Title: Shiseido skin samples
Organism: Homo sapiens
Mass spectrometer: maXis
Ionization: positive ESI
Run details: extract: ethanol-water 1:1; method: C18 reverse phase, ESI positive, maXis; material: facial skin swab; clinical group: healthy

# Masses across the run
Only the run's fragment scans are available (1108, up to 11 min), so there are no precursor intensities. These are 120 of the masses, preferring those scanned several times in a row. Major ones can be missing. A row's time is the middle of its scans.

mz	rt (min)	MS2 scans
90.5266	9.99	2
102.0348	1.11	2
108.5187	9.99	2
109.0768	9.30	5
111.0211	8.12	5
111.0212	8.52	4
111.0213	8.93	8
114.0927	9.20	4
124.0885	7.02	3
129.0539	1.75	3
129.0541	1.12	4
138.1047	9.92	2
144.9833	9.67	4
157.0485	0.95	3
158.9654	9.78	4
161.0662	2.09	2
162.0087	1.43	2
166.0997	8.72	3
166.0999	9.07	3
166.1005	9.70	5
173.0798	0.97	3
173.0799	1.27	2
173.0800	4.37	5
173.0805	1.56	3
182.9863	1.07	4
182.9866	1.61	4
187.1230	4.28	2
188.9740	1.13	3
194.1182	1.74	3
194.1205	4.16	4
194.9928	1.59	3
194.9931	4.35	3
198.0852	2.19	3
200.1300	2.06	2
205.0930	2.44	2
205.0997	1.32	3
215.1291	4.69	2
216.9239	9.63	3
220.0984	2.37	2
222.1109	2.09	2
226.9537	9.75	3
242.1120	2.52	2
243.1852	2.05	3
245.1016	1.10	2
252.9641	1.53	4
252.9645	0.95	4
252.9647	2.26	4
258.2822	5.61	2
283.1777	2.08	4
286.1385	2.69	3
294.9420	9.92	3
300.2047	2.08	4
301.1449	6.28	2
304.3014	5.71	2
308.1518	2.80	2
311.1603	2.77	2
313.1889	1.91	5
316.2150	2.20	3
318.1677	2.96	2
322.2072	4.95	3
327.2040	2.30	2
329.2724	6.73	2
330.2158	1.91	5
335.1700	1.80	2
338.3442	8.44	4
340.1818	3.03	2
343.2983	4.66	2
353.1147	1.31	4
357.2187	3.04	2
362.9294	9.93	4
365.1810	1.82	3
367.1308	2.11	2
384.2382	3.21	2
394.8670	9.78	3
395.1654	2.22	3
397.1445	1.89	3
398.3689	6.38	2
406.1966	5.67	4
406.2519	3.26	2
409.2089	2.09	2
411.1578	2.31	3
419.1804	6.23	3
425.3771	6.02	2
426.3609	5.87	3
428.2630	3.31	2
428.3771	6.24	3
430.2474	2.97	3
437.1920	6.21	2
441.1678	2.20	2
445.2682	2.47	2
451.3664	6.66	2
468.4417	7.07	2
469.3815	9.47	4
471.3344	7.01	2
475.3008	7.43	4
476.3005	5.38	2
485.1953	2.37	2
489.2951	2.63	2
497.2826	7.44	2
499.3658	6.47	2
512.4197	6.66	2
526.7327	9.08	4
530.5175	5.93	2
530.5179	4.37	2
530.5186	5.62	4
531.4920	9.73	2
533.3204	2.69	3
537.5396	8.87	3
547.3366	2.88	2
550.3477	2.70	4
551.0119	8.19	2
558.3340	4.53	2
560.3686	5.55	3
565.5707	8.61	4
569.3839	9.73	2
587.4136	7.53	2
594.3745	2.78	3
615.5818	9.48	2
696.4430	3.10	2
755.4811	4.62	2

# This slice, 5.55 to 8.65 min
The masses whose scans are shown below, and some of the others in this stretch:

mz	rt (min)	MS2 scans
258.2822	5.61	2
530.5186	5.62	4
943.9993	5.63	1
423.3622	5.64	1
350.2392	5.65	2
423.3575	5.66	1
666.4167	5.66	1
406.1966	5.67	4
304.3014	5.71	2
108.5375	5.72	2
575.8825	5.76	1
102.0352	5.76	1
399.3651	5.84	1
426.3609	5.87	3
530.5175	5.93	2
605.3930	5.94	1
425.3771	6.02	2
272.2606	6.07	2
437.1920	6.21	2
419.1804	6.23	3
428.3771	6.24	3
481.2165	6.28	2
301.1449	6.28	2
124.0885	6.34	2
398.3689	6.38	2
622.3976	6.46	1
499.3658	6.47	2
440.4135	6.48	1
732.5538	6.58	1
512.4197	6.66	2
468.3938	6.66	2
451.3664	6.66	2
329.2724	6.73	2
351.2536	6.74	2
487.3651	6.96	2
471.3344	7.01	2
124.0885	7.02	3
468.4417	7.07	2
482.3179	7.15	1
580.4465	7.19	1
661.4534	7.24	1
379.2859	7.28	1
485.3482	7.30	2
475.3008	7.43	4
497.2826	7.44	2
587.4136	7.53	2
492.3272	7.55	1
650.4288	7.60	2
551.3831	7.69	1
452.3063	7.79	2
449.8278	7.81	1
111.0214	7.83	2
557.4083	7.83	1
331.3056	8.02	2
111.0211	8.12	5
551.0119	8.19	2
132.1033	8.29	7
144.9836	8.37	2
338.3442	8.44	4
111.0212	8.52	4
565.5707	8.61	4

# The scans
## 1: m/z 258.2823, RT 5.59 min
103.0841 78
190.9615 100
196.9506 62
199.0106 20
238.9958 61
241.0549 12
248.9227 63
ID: Ion formula probably C16H36NO+. A better scan would help confirm this.

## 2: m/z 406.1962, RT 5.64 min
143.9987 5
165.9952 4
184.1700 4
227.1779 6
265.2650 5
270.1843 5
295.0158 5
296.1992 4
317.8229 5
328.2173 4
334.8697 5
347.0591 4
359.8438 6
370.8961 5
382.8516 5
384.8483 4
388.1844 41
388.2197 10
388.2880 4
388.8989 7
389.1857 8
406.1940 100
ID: Formula candidates: C20H28N3O6+ 0.35. Neutral losses: H2O to 388.1844.

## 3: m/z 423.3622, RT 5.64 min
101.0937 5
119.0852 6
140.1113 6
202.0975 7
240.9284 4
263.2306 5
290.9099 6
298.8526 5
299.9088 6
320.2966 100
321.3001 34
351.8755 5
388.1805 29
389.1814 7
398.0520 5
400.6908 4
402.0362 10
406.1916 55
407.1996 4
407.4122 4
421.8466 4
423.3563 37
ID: Ion formula probably C25H47N2O3+. A better scan would help confirm this. Estimated probability 0.72.
Candidates for C25H46N2O3 [M+H]+, with the chance of each:
  CCCCCC=CCC=CCCCCCCCC(=O)NCCC[N+](C)(C)CC(=O)[O-], p=0.28
  none of these, p=0.72
Assigned peaks:
  423.3563 C25H47N2O3+ (precursor)
  320.2966 C21H38NO+
  263.2306 C13H31N2O3+
  119.0852 C9H11+

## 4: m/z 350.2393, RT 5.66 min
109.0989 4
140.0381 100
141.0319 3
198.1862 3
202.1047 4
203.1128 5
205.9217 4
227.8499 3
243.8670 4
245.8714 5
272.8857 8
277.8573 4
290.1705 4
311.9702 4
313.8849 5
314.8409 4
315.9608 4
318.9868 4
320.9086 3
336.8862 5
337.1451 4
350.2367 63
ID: Tentatively 2-[methyl(tetradecanoyl)amino]ethanesulfonic acid, CCCCCCCCCCCCCC(=O)N(C)CCS(=O)(=O)O or a related isomer (C17H35NO4S, [M+H]+). A better scan would help confirm this. Estimated probability 0.64.
Assigned peaks:
  350.2367 C17H36NO4S+ (precursor)
  140.0381 C3H10NO3S+

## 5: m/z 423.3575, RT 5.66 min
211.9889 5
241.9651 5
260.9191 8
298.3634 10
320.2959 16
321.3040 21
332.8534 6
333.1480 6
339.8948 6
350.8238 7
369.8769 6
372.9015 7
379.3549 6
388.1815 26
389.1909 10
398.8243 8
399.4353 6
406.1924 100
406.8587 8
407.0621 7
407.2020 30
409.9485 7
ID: Ion formula probably C25H47N2O3+. A better scan would help confirm this. Some main peaks are unassigned, so the spectrum may be mixed.

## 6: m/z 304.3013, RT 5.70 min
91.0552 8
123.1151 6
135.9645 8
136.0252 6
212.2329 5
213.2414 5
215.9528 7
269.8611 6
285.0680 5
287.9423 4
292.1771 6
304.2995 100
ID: Ion formula probably C21H38N+.

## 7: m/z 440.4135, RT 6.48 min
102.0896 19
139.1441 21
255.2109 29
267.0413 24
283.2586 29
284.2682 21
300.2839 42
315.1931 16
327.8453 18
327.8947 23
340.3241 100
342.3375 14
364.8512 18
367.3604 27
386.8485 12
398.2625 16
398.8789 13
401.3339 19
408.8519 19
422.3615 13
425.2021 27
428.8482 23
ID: Formula candidates: C27H54NO3+ 0.12.

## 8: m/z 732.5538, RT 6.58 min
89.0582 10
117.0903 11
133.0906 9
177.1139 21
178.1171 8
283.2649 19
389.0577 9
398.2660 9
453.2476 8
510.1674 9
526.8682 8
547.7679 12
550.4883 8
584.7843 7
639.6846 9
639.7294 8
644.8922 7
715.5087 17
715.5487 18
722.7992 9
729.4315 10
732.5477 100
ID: Ion formula probably C36H78NO13+. A better scan would help confirm this.

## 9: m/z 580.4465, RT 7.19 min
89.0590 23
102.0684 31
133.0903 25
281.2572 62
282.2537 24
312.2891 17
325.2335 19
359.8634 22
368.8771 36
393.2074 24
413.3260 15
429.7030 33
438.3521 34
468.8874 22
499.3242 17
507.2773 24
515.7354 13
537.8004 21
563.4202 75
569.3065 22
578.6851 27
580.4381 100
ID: Neutral losses: NH3 to 563.4202. Small ions: 89.0590 C4H9O2+. Possible markers: 89.0590 (polyethylene glycol unit).

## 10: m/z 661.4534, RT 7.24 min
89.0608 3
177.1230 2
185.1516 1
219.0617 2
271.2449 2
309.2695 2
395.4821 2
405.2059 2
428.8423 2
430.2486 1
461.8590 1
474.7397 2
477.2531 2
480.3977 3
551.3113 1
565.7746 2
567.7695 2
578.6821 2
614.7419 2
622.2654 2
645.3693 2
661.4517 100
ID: Ion formula probably C33H66NaO11+. Another ion of the same compound would help confirm this.

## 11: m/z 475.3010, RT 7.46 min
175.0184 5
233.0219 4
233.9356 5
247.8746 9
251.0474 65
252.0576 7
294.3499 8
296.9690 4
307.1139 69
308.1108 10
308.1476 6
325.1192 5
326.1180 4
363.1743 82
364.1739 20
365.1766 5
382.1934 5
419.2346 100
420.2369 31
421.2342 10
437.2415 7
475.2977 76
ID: Likely formula C28H43O4P ([M+H]+, ion C28H44O4P+). Estimated probability 0.85.
Assigned peaks:
  475.2977 C28H44O4P+ (precursor)
  419.2346 C24H36O4P+ (C4H8 lost)
  363.1743 C20H28O4P+

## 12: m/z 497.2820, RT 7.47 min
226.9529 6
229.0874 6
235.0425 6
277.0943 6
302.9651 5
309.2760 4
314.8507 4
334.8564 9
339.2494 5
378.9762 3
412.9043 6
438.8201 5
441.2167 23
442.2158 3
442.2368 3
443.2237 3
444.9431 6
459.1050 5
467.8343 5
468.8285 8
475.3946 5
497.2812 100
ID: Appears at about the same time as scan 11, and together they fit one molecule, C28H43O4P, as [M+H]+ there and [M+Na]+ here. The ion is then C28H43NaO4P+.

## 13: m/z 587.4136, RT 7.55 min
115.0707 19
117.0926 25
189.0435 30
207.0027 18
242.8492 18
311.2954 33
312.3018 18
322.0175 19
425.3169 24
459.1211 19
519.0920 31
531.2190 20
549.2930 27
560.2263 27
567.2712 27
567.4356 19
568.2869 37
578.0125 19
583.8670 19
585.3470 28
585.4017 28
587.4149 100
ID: The ion is C30H60NaO9+. Another ion of the same compound would help confirm this. Some main peaks are unassigned, so the spectrum may be mixed.

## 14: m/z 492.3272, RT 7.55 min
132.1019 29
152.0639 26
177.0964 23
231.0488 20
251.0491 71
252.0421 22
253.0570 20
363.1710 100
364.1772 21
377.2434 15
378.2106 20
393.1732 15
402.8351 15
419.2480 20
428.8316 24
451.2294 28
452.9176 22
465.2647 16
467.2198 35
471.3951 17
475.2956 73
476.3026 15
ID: Ion formula probably C28H47NO4P+. Another ion of the same compound would help confirm this.

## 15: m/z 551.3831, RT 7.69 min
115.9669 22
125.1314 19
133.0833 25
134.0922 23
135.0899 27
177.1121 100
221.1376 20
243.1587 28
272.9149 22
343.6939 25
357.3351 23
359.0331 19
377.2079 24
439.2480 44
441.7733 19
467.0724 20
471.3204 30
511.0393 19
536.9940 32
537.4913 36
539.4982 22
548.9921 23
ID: Small ions: 125.1314 C9H17+.

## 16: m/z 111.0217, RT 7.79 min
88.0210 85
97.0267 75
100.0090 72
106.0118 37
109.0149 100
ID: Ion formula probably C2H8O3P+. A better scan would help confirm this.

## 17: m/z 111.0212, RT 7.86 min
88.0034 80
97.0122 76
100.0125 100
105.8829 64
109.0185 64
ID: Ion formula probably C2H8O3P+. A better scan would help confirm this. Some main peaks are unassigned, so the spectrum may be mixed.

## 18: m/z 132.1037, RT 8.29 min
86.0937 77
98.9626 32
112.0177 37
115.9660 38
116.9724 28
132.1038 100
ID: Ion formula probably C6H14NO2+. A better scan would help confirm this. Some main peaks are unassigned, so the spectrum may be mixed.

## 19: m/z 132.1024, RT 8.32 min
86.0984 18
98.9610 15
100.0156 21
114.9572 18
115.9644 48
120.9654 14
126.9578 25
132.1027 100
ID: Likely formula C6H13NO2 ([M+H]+, ion C6H14NO2+). Some main peaks are unassigned, so the spectrum may be mixed.

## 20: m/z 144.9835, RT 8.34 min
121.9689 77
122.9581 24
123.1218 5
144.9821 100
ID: Ion formula probably C5H2N2NaS+.

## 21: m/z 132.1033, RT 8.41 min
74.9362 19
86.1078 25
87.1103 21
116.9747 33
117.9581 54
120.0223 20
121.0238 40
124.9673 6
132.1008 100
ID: Ion formula probably C6H14NO2+. A better scan would help confirm this. Some main peaks are unassigned, so the spectrum may be mixed.

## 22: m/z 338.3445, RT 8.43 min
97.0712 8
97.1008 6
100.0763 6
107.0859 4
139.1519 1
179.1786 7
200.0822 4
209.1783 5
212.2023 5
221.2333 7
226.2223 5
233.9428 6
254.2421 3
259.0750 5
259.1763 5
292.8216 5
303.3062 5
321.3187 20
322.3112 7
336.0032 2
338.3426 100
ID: A weak lead: FA 22:1 amide, C22H43NO, [M+H]+. A better scan would help confirm this. Estimated probability 0.69.
Assigned peaks:
  338.3426 C22H44NO+ (precursor)
  322.3112 C21H40NO+ (CH4 lost)
  321.3187 C22H41O+ (NH3 lost)
  303.3062 C22H39+ (H2O + NH3 lost)
  212.2023 C13H26NO+
  179.1786 C13H23+
  107.0859 C8H11+
  100.0763 C5H10NO+
  97.1008 C7H13+

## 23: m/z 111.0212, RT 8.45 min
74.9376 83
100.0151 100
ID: Ion formula probably C2H8O3P+. A better scan would help confirm this.

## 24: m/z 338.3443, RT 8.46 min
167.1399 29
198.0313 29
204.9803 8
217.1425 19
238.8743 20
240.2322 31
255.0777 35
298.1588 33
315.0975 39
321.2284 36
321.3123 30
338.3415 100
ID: Ion formula probably C22H44NO+. A better scan would help confirm this.

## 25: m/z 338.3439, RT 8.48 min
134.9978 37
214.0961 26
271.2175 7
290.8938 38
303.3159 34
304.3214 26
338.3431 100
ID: Ion formula probably C22H44NO+. A better scan would help confirm this.

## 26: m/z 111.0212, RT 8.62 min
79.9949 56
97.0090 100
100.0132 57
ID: Ion formula probably C2H8O3P+. Some main peaks are unassigned, so the spectrum may be mixed.

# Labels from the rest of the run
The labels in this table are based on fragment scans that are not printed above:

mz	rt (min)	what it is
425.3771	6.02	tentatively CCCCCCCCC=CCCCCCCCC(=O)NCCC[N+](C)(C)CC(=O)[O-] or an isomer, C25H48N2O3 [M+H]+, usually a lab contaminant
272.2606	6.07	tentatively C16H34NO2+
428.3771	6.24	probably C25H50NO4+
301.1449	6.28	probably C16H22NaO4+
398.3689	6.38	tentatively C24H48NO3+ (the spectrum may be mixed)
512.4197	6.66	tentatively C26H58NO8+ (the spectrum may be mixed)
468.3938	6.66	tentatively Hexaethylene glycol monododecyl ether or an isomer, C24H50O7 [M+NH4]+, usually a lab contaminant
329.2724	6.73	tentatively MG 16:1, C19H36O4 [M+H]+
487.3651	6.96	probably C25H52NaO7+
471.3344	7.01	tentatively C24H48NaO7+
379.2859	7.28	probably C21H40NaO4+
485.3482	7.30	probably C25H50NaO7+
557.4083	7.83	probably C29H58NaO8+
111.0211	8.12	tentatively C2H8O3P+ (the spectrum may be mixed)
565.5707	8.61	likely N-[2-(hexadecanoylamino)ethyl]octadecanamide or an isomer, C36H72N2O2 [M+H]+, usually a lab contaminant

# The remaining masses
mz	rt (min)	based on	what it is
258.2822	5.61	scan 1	tentatively C16H36NO+
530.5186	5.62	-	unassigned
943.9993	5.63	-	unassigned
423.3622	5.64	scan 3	tentatively C25H47N2O3+
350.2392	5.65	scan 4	tentatively 2-[methyl(tetradecanoyl)amino]ethanesulfonic acid or an isomer, C17H35NO4S [M+H]+
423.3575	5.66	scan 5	tentatively C25H47N2O3+ (the spectrum may be mixed)
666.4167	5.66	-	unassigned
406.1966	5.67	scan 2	unassigned
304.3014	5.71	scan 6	tentatively C21H38N+
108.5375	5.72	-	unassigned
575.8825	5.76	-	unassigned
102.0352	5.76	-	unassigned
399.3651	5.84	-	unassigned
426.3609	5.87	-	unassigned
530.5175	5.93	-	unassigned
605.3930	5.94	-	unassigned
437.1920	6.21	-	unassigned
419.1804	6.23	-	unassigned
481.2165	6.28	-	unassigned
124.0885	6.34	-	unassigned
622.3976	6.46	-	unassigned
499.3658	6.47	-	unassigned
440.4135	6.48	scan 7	unassigned
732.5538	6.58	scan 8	tentatively C36H78NO13+
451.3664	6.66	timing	probably [M+H]+ of the molecule that gives 468.3938 (tentatively Hexaethylene glycol monododecyl ether or an isomer), usually a lab contaminant
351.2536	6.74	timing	probably [M+Na]+ of the molecule that gives 329.2724 (tentatively MG 16:1)
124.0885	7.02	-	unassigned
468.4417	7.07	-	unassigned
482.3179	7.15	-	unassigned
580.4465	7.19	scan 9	unassigned
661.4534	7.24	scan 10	tentatively C33H66NaO11+
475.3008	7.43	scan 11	probably C28H43O4P [M+H]+
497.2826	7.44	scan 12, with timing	probably [M+Na]+ of the molecule that gives 475.3008 (C28H43O4P)
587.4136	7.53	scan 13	probably C30H60NaO9+ (the spectrum may be mixed)
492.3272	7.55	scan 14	tentatively C28H47NO4P+
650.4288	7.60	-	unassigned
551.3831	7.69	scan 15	unassigned
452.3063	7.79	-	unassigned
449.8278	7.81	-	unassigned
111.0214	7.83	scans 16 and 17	tentatively C2H8O3P+
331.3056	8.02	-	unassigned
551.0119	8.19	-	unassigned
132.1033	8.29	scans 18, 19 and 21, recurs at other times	probably C6H13NO2 [M+H]+ (the spectrum may be mixed) (perhaps background, or a peak's tail)
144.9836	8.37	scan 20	tentatively C5H2N2NaS+
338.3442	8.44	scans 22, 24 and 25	tentatively FA 22:1 amide, C22H43NO [M+H]+, usually a lab contaminant
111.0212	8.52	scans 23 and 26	tentatively C2H8O3P+

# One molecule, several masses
- At 6.66 min, 2 masses probably come from one molecule, tentatively Hexaethylene glycol monododecyl ether or an isomer (C24H50O7), usually a lab contaminant: 468.3938 [M+NH4]+ and 451.3664 [M+H]+.
- At 6.73 min, 2 masses probably come from one molecule, tentatively MG 16:1 (C19H36O4): 329.2724 [M+H]+ and 351.2536 [M+Na]+.
- At 7.43 min, 2 masses probably come from one molecule, C28H43O4P: 475.3008 [M+H]+ and 497.2826 [M+Na]+.